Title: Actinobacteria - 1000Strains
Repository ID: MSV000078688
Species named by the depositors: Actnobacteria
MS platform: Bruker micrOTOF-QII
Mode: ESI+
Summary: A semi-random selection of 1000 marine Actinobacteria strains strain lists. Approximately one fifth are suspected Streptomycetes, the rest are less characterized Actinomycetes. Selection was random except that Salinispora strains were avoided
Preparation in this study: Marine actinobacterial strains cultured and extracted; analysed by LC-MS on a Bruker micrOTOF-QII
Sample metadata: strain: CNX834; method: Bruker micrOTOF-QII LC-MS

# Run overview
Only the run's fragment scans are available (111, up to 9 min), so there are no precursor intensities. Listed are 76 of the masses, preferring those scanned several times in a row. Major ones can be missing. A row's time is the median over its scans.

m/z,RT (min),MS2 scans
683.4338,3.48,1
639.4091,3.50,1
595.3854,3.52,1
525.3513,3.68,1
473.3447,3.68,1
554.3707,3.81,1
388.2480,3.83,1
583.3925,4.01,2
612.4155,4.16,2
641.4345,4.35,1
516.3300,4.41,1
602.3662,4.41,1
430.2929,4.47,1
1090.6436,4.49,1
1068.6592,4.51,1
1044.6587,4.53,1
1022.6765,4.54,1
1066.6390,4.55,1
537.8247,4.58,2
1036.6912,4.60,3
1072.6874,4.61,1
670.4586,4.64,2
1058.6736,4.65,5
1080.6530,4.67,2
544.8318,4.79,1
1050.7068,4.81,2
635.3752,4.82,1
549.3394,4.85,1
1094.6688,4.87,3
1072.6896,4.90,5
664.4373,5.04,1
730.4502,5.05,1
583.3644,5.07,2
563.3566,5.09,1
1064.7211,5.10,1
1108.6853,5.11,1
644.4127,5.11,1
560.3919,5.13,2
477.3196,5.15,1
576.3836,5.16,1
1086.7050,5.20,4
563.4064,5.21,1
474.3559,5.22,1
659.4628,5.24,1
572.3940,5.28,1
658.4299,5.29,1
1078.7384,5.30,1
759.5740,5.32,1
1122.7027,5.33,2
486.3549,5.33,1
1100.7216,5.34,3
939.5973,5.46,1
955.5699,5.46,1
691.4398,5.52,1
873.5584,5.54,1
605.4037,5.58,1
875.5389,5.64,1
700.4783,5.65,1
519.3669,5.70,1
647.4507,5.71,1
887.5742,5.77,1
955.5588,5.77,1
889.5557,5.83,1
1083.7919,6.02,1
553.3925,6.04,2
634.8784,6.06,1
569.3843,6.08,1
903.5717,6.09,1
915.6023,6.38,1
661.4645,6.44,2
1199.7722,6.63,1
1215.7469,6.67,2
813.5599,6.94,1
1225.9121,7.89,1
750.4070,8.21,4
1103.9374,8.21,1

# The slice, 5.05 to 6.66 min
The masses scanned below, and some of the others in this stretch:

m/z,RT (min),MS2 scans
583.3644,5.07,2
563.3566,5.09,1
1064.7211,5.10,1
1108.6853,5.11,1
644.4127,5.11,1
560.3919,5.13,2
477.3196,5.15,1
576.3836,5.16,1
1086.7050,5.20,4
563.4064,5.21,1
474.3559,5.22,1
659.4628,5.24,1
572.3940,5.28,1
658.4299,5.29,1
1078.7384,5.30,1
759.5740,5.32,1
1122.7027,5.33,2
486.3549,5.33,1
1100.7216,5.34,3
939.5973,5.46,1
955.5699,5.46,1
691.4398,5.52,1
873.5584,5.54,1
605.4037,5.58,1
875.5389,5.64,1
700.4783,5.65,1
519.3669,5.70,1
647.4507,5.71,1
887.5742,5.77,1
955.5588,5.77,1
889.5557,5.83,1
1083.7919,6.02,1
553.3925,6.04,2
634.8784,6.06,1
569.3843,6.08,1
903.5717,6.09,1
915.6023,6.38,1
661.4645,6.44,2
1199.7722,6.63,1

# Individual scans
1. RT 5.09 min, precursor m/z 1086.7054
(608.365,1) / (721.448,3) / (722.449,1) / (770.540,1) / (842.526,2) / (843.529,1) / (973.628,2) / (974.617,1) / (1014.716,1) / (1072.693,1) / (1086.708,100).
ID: C55H97N7NaO13+; most likely C55H97N7O13 as [M+Na]+. No structure assigned.
Candidates for C55H97N7O13 [M+Na]+, with the chance of each:
- Pumilacidin D, CC(C)CCCCCCCCCCCC1CC(O)=NC(CCC(=O)O)C(O)=NC(CC(C)C)C(O)=NC(CC(C)C)C(O)=NC(CC(C)C)C(O)=NC(CC(=O)O)C(O)=NC(CC(C)C)C(O)=NC(C(C)C)C(=O)O1, p=0.39
- CCC(C)C1NC(=O)C(CC(C)C)NC(=O)C(CC(=O)O)NC(=O)C(CC(C)C)NC(=O)C(CC(C)C)NC(=O)C(CC(C)C)NC(=O)C(CCC(=O)O)NC(=O)CC(CCCCCCCCCCC(C)C)OC1=O, p=0.08
- Daitocidin A2, CCCCCCCCCCCCCCC1CC(O)=NC(CCC(=O)O)C(O)=NC(CC(C)C)C(O)=NC(CC(C)C)C(O)=NC(CC(C)C)C(O)=NC(CC(=O)O)C(O)=NC(CC(C)C)C(O)=NC(C(C)C)C(=O)O1, p=0.07
- Daitocidin B2, CCCCCCCCCCCCCC1CC(O)=NC(CCC(=O)O)C(O)=NC(CC(C)C)C(O)=NC(CC(C)C)C(O)=NC(CC(C)C)C(O)=NC(CC(=O)O)C(O)=NC(CC(C)C)C(O)=NC(C(C)CC)C(=O)O1, p=0.04
- none of these, p=0.42

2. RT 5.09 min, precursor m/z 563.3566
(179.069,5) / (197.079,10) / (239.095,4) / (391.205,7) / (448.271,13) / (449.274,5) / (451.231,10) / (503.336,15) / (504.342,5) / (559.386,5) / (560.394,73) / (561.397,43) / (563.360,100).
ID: Ion formula probably C30H52NaO8+. Some main peaks are unassigned, so the spectrum may be mixed.

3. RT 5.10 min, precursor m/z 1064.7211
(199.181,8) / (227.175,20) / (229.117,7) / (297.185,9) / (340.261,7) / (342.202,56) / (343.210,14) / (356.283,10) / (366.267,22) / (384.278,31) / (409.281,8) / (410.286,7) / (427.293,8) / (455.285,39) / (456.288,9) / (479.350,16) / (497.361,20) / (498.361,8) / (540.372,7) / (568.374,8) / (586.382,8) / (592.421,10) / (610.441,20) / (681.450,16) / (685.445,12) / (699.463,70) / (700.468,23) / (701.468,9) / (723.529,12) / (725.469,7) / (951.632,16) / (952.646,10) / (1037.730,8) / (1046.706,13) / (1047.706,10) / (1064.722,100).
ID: Ion formula probably C55H98N7O13+.
Candidates for C55H97N7O13 [M+H]+, with the chance of each:
- CCC(C)C1NC(=O)C(CC(C)C)NC(=O)C(CC(=O)O)NC(=O)C(CC(C)C)NC(=O)C(CC(C)C)NC(=O)C(CC(C)C)NC(=O)C(CCC(=O)O)NC(=O)CC(CCCCCCCCCCC(C)C)OC1=O, p=0.37
- COC(=O)CCC1NC(=O)CC(CCCCCCCCCC(C)C)OC(=O)C(CC(C)C)NC(=O)C(CC(C)C)NC(=O)C(CC(=O)OC)NC(=O)C(C(C)C)NC(=O)C(CC(C)C)NC(=O)C(CC(C)C)NC1=O, p=0.06
- none of these, p=0.57

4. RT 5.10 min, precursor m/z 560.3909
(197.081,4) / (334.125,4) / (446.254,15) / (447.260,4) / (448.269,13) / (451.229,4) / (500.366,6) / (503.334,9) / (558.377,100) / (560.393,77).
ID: Ion formula probably C31H55NNaO6+. This scan alone may not settle the call.

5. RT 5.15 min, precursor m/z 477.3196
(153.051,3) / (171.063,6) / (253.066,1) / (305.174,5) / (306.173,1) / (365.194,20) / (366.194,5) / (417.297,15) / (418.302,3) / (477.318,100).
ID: Ion formula probably C26H46NaO6+.

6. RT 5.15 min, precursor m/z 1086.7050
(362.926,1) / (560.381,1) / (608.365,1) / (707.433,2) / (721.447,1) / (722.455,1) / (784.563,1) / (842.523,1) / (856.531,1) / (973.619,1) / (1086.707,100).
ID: Ion formula probably C55H97N7NaO13+.
Candidates for C55H97N7O13 [M+Na]+, with the chance of each:
- CCC(C)C1NC(=O)C(CC(C)C)NC(=O)C(CC(=O)O)NC(=O)C(CC(C)C)NC(=O)C(CC(C)C)NC(=O)C(CC(C)C)NC(=O)C(CCC(=O)O)NC(=O)CC(CCCCCCCCCCC(C)C)OC1=O, p=0.22
- Pumilacidin D, CC(C)CCCCCCCCCCCC1CC(O)=NC(CCC(=O)O)C(O)=NC(CC(C)C)C(O)=NC(CC(C)C)C(O)=NC(CC(C)C)C(O)=NC(CC(=O)O)C(O)=NC(CC(C)C)C(O)=NC(C(C)C)C(=O)O1, p=0.03
- none of these, p=0.75

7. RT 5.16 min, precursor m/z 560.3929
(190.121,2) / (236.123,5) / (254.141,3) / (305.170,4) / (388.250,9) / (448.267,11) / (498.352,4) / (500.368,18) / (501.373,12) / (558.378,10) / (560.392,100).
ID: C31H55NNaO6+; most likely C31H55NO6 as [M+Na]+. No structure assigned. This scan alone may not settle the call.

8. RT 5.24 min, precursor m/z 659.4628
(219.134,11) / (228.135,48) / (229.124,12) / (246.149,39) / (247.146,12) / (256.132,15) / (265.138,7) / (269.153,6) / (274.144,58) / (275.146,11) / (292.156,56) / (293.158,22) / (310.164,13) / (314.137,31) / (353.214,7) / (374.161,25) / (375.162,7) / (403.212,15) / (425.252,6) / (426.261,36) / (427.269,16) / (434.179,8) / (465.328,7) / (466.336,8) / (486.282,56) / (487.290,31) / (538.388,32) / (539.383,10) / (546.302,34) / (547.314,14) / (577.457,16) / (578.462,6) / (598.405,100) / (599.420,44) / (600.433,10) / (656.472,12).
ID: C36H64N2NaO7+; most likely C36H64N2O7 as [M+Na]+. No structure assigned. This scan alone may not settle the call.

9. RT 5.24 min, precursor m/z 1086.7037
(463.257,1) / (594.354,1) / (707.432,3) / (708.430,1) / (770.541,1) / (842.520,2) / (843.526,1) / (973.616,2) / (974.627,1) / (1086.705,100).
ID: Ion formula probably C55H97N7NaO13+.
Candidates for C55H97N7O13 [M+Na]+, with the chance of each:
- CCC(C)C1NC(=O)C(CC(C)C)NC(=O)C(CC(=O)O)NC(=O)C(CC(C)C)NC(=O)C(CC(C)C)NC(=O)C(CC(C)C)NC(=O)C(CCC(=O)O)NC(=O)CC(CCCCCCCCCCC(C)C)OC1=O, p=0.09
- Pumilacidin D, CC(C)CCCCCCCCCCCC1CC(O)=NC(CCC(=O)O)C(O)=NC(CC(C)C)C(O)=NC(CC(C)C)C(O)=NC(CC(C)C)C(O)=NC(CC(=O)O)C(O)=NC(CC(C)C)C(O)=NC(C(C)C)C(=O)O1, p=0.06
- none of these, p=0.85

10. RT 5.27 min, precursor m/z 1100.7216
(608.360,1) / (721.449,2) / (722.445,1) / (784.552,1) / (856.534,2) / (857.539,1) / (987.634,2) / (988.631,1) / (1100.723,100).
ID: Ion formula probably C56H99N7NaO13+.
Candidates for C56H99N7O13 [M+Na]+, with the chance of each:
- pumilacidin C, CCC(C)C1NC(=O)C(CC(C)C)NC(=O)C(CC(=O)O)NC(=O)C(CC(C)C)NC(=O)C(CC(C)C)NC(=O)C(CC(C)C)NC(=O)C(CCC(=O)O)NC(=O)CC(CCCCCCCCCCCC(C)C)OC1=O, p=0.15
- none of these, p=0.85

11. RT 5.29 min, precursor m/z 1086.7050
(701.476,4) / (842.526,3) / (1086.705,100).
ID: Ion formula probably C55H97N7NaO13+. This scan alone may not settle the call.
Candidates for C55H97N7O13 [M+Na]+, with the chance of each:
- CCC(C)C1NC(=O)C(CC(C)C)NC(=O)C(CC(=O)O)NC(=O)C(CC(C)C)NC(=O)C(CC(C)C)NC(=O)C(CC(C)C)NC(=O)C(CCC(=O)O)NC(=O)CC(CCCCCCCCCCC(C)C)OC1=O, p=0.06
- Pumilacidin D, CC(C)CCCCCCCCCCCC1CC(O)=NC(CCC(=O)O)C(O)=NC(CC(C)C)C(O)=NC(CC(C)C)C(O)=NC(CC(C)C)C(O)=NC(CC(=O)O)C(O)=NC(CC(C)C)C(O)=NC(C(C)C)C(=O)O1, p=0.04
- none of these, p=0.90

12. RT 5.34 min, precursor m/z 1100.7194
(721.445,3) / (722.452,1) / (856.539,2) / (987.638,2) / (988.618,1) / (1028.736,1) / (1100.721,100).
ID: Ion formula probably C56H99N7NaO13+.
Candidates for C56H99N7O13 [M+Na]+, with the chance of each:
- pumilacidin C, CCC(C)C1NC(=O)C(CC(C)C)NC(=O)C(CC(=O)O)NC(=O)C(CC(C)C)NC(=O)C(CC(C)C)NC(=O)C(CC(C)C)NC(=O)C(CCC(=O)O)NC(=O)CC(CCCCCCCCCCCC(C)C)OC1=O, p=0.15
- none of these, p=0.85

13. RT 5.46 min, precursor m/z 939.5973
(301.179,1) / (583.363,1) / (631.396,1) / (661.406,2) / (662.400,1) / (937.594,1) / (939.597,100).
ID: [M+Na]+ of C56H84O10; best candidate, uncertain: CC(C)(C)c1cc(CCC(=O)OCC(CO)(COC(=O)CCc2cc(C(C)(C)C)c(O)c(C(C)(C)C)c2)COC(=O)CCc2cc(C(C)(C)C)c(O)c(C(C)(C)C)c2)cc(C(C)(C)C)c1O.
Candidates for C56H84O10 [M+Na]+, with the chance of each:
- CC(C)(C)c1cc(CCC(=O)OCC(CO)(COC(=O)CCc2cc(C(C)(C)C)c(O)c(C(C)(C)C)c2)COC(=O)CCc2cc(C(C)(C)C)c(O)c(C(C)(C)C)c2)cc(C(C)(C)C)c1O, p=0.63
- none of these, p=0.37

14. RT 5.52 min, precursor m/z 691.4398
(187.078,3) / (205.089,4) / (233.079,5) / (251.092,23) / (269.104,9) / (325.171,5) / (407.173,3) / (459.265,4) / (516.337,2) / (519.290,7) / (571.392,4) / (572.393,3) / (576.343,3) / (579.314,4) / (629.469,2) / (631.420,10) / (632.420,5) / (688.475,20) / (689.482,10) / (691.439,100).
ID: Ion formula probably C37H64NaO10+.

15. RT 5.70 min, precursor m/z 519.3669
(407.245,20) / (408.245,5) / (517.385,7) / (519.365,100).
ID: C29H52NaO6+; most likely C29H52O6 as [M+Na]+. No structure assigned.

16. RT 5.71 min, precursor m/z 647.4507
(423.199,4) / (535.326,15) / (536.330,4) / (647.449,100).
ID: Ion formula probably C36H64NaO8+.

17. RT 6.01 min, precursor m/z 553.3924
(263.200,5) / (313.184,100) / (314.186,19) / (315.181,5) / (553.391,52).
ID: C30H58NaO5S+; most likely C30H58O5S as [M+Na]+. No structure assigned.
Candidates for C30H58O5S [M+Na]+, with the chance of each:
- Didodecyl 3,3'-sulphinylbispropionate, CCCCCCCCCCCCOC(=O)CC[S+]([O-])CCC(=O)OCCCCCCCCCCCC, p=0.37
- none of these, p=0.63

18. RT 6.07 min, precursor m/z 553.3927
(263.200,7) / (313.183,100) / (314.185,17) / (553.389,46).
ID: C30H58NaO5S+; most likely C30H58O5S as [M+Na]+. No structure assigned.
Candidates for C30H58O5S [M+Na]+, with the chance of each:
- Didodecyl 3,3'-sulphinylbispropionate, CCCCCCCCCCCCOC(=O)CC[S+]([O-])CCC(=O)OCCCCCCCCCCCC, p=0.37
- none of these, p=0.63

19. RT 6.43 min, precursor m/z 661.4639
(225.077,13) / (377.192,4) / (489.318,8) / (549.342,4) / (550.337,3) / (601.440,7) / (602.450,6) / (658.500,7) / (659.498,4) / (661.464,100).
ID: C37H66NaO8+; most likely C37H66O8 as [M+Na]+. No structure assigned. This scan alone may not settle the call.

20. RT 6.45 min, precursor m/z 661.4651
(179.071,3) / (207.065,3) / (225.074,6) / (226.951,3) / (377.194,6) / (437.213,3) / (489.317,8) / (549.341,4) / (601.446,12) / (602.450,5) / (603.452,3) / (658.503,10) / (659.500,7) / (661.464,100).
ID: C37H66NaO8+; most likely C37H66O8 as [M+Na]+. No structure assigned. This scan alone may not settle the call.

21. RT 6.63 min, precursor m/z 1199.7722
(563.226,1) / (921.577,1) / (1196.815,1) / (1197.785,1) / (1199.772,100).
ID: Likely Antioxidant 1010, CC(C)(C)c1cc(CCC(=O)OCC(COC(=O)CCc2cc(C(C)(C)C)c(O)c(C(C)(C)C)c2)(COC(=O)CCc2cc(C(C)(C)C)c(O)c(C(C)(C)C)c2)COC(=O)CCc2cc(C(C)(C)C)c(O)c(C(C)(C)C)c2)cc(C(C)(C)C)c1O (C73H108O12, [M+Na]+).

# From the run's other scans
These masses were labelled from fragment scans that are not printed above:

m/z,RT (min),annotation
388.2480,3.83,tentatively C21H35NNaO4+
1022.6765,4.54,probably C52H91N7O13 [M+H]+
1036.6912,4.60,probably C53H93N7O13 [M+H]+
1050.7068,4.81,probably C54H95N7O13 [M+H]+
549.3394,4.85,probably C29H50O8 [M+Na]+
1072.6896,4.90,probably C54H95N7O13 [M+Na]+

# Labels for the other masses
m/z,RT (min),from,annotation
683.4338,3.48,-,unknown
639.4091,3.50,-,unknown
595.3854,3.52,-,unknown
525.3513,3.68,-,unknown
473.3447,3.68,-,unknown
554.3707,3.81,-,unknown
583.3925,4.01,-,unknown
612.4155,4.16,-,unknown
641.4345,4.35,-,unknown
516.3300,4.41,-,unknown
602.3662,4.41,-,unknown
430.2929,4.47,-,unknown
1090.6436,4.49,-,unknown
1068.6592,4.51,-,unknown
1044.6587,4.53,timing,probably [M+Na]+ of the molecule that gives 1022.6765 (C52H91N7O13)
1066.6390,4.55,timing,probably [M+2Na-H]+ of the molecule that gives 1022.6765 (C52H91N7O13)
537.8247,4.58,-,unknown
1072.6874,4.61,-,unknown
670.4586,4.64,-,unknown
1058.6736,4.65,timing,probably [M+Na]+ of the molecule that gives 1036.6912 (C53H93N7O13)
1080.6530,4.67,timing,probably [M+2Na-H]+ of the molecule that gives 1036.6912 (C53H93N7O13)
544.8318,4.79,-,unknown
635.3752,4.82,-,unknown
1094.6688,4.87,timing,probably [M+2Na-H]+ of the molecule that gives 1050.7068 (C54H95N7O13)
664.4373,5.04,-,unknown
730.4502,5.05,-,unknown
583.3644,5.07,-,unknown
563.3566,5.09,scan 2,tentatively C30H52NaO8+ (the spectrum may be mixed)
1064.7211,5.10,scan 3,tentatively C55H98N7O13+
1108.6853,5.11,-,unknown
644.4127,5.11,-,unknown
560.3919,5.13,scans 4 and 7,probably C31H55NO6 [M+Na]+
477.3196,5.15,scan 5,tentatively C26H46NaO6+
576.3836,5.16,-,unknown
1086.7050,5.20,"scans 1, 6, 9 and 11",probably C55H97N7O13 [M+Na]+
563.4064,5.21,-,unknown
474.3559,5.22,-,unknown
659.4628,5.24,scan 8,probably C36H64N2O7 [M+Na]+
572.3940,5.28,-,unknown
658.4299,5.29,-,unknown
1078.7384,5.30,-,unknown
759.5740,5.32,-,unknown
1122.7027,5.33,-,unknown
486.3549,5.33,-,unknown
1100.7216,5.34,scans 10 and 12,tentatively C56H99N7NaO13+
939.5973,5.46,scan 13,"tentatively CC(C)(C)c1cc(CCC(=O)OCC(CO)(COC(=O)CCc2cc(C(C)(C)C)c(O)c(C(C)(C)C)c2)COC(=O)CCc2cc(C(C)(C)C)c(O)c(C(C)(C)C)c2)cc(C(C)(C)C)c1O, C56H84O10 [M+Na]+, usually a lab contaminant"
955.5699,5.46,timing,"probably [M+K]+ of the molecule that gives 939.5973 (C56H84O10), usually a lab contaminant"
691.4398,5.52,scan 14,tentatively C37H64NaO10+
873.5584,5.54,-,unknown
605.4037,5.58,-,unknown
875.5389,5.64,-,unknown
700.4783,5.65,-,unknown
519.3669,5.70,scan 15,probably C29H52O6 [M+Na]+
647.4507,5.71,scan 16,tentatively C36H64NaO8+
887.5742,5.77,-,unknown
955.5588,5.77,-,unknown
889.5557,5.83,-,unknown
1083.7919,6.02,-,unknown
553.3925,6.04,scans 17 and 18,probably C30H58O5S [M+Na]+
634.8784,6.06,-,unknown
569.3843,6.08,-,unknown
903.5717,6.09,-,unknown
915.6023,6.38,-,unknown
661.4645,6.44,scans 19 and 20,probably C37H66O8 [M+Na]+
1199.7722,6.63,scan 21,"likely Antioxidant 1010, C73H108O12 [M+Na]+, usually a lab contaminant"
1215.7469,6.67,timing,"probably [M+K]+ of the molecule that gives 1199.7722 (likely Antioxidant 1010), usually a lab contaminant"
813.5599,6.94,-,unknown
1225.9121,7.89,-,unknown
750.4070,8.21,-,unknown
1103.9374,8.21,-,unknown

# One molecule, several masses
- At 4.54 min, 3 masses probably come from one molecule, C52H91N7O13: 1022.6765 [M+H]+, 1044.6587 [M+Na]+ and 1066.6390 [M+2Na-H]+.
- At 4.60 min, 3 masses probably come from one molecule, C53H93N7O13: 1036.6912 [M+H]+, 1058.6736 [M+Na]+ and 1080.6530 [M+2Na-H]+.
- At 4.81 min, 2 masses probably come from one molecule, C54H95N7O13: 1050.7068 [M+H]+ and 1094.6688 [M+2Na-H]+.
- At 5.46 min, 2 masses probably come from one molecule, tentatively CC(C)(C)c1cc(CCC(=O)OCC(CO)(COC(=O)CCc2cc(C(C)(C)C)c(O)c(C(C)(C)C)c2)COC(=O)CCc2cc(C(C)(C)C)c(O)c(C(C)(C)C)c2)cc(C(C)(C)C)c1O (C56H84O10), usually a lab contaminant: 939.5973 [M+Na]+ and 955.5699 [M+K]+.
- At 6.63 min, 2 masses probably come from one molecule, likely Antioxidant 1010 (C73H108O12), usually a lab contaminant: 1199.7722 [M+Na]+ and 1215.7469 [M+K]+.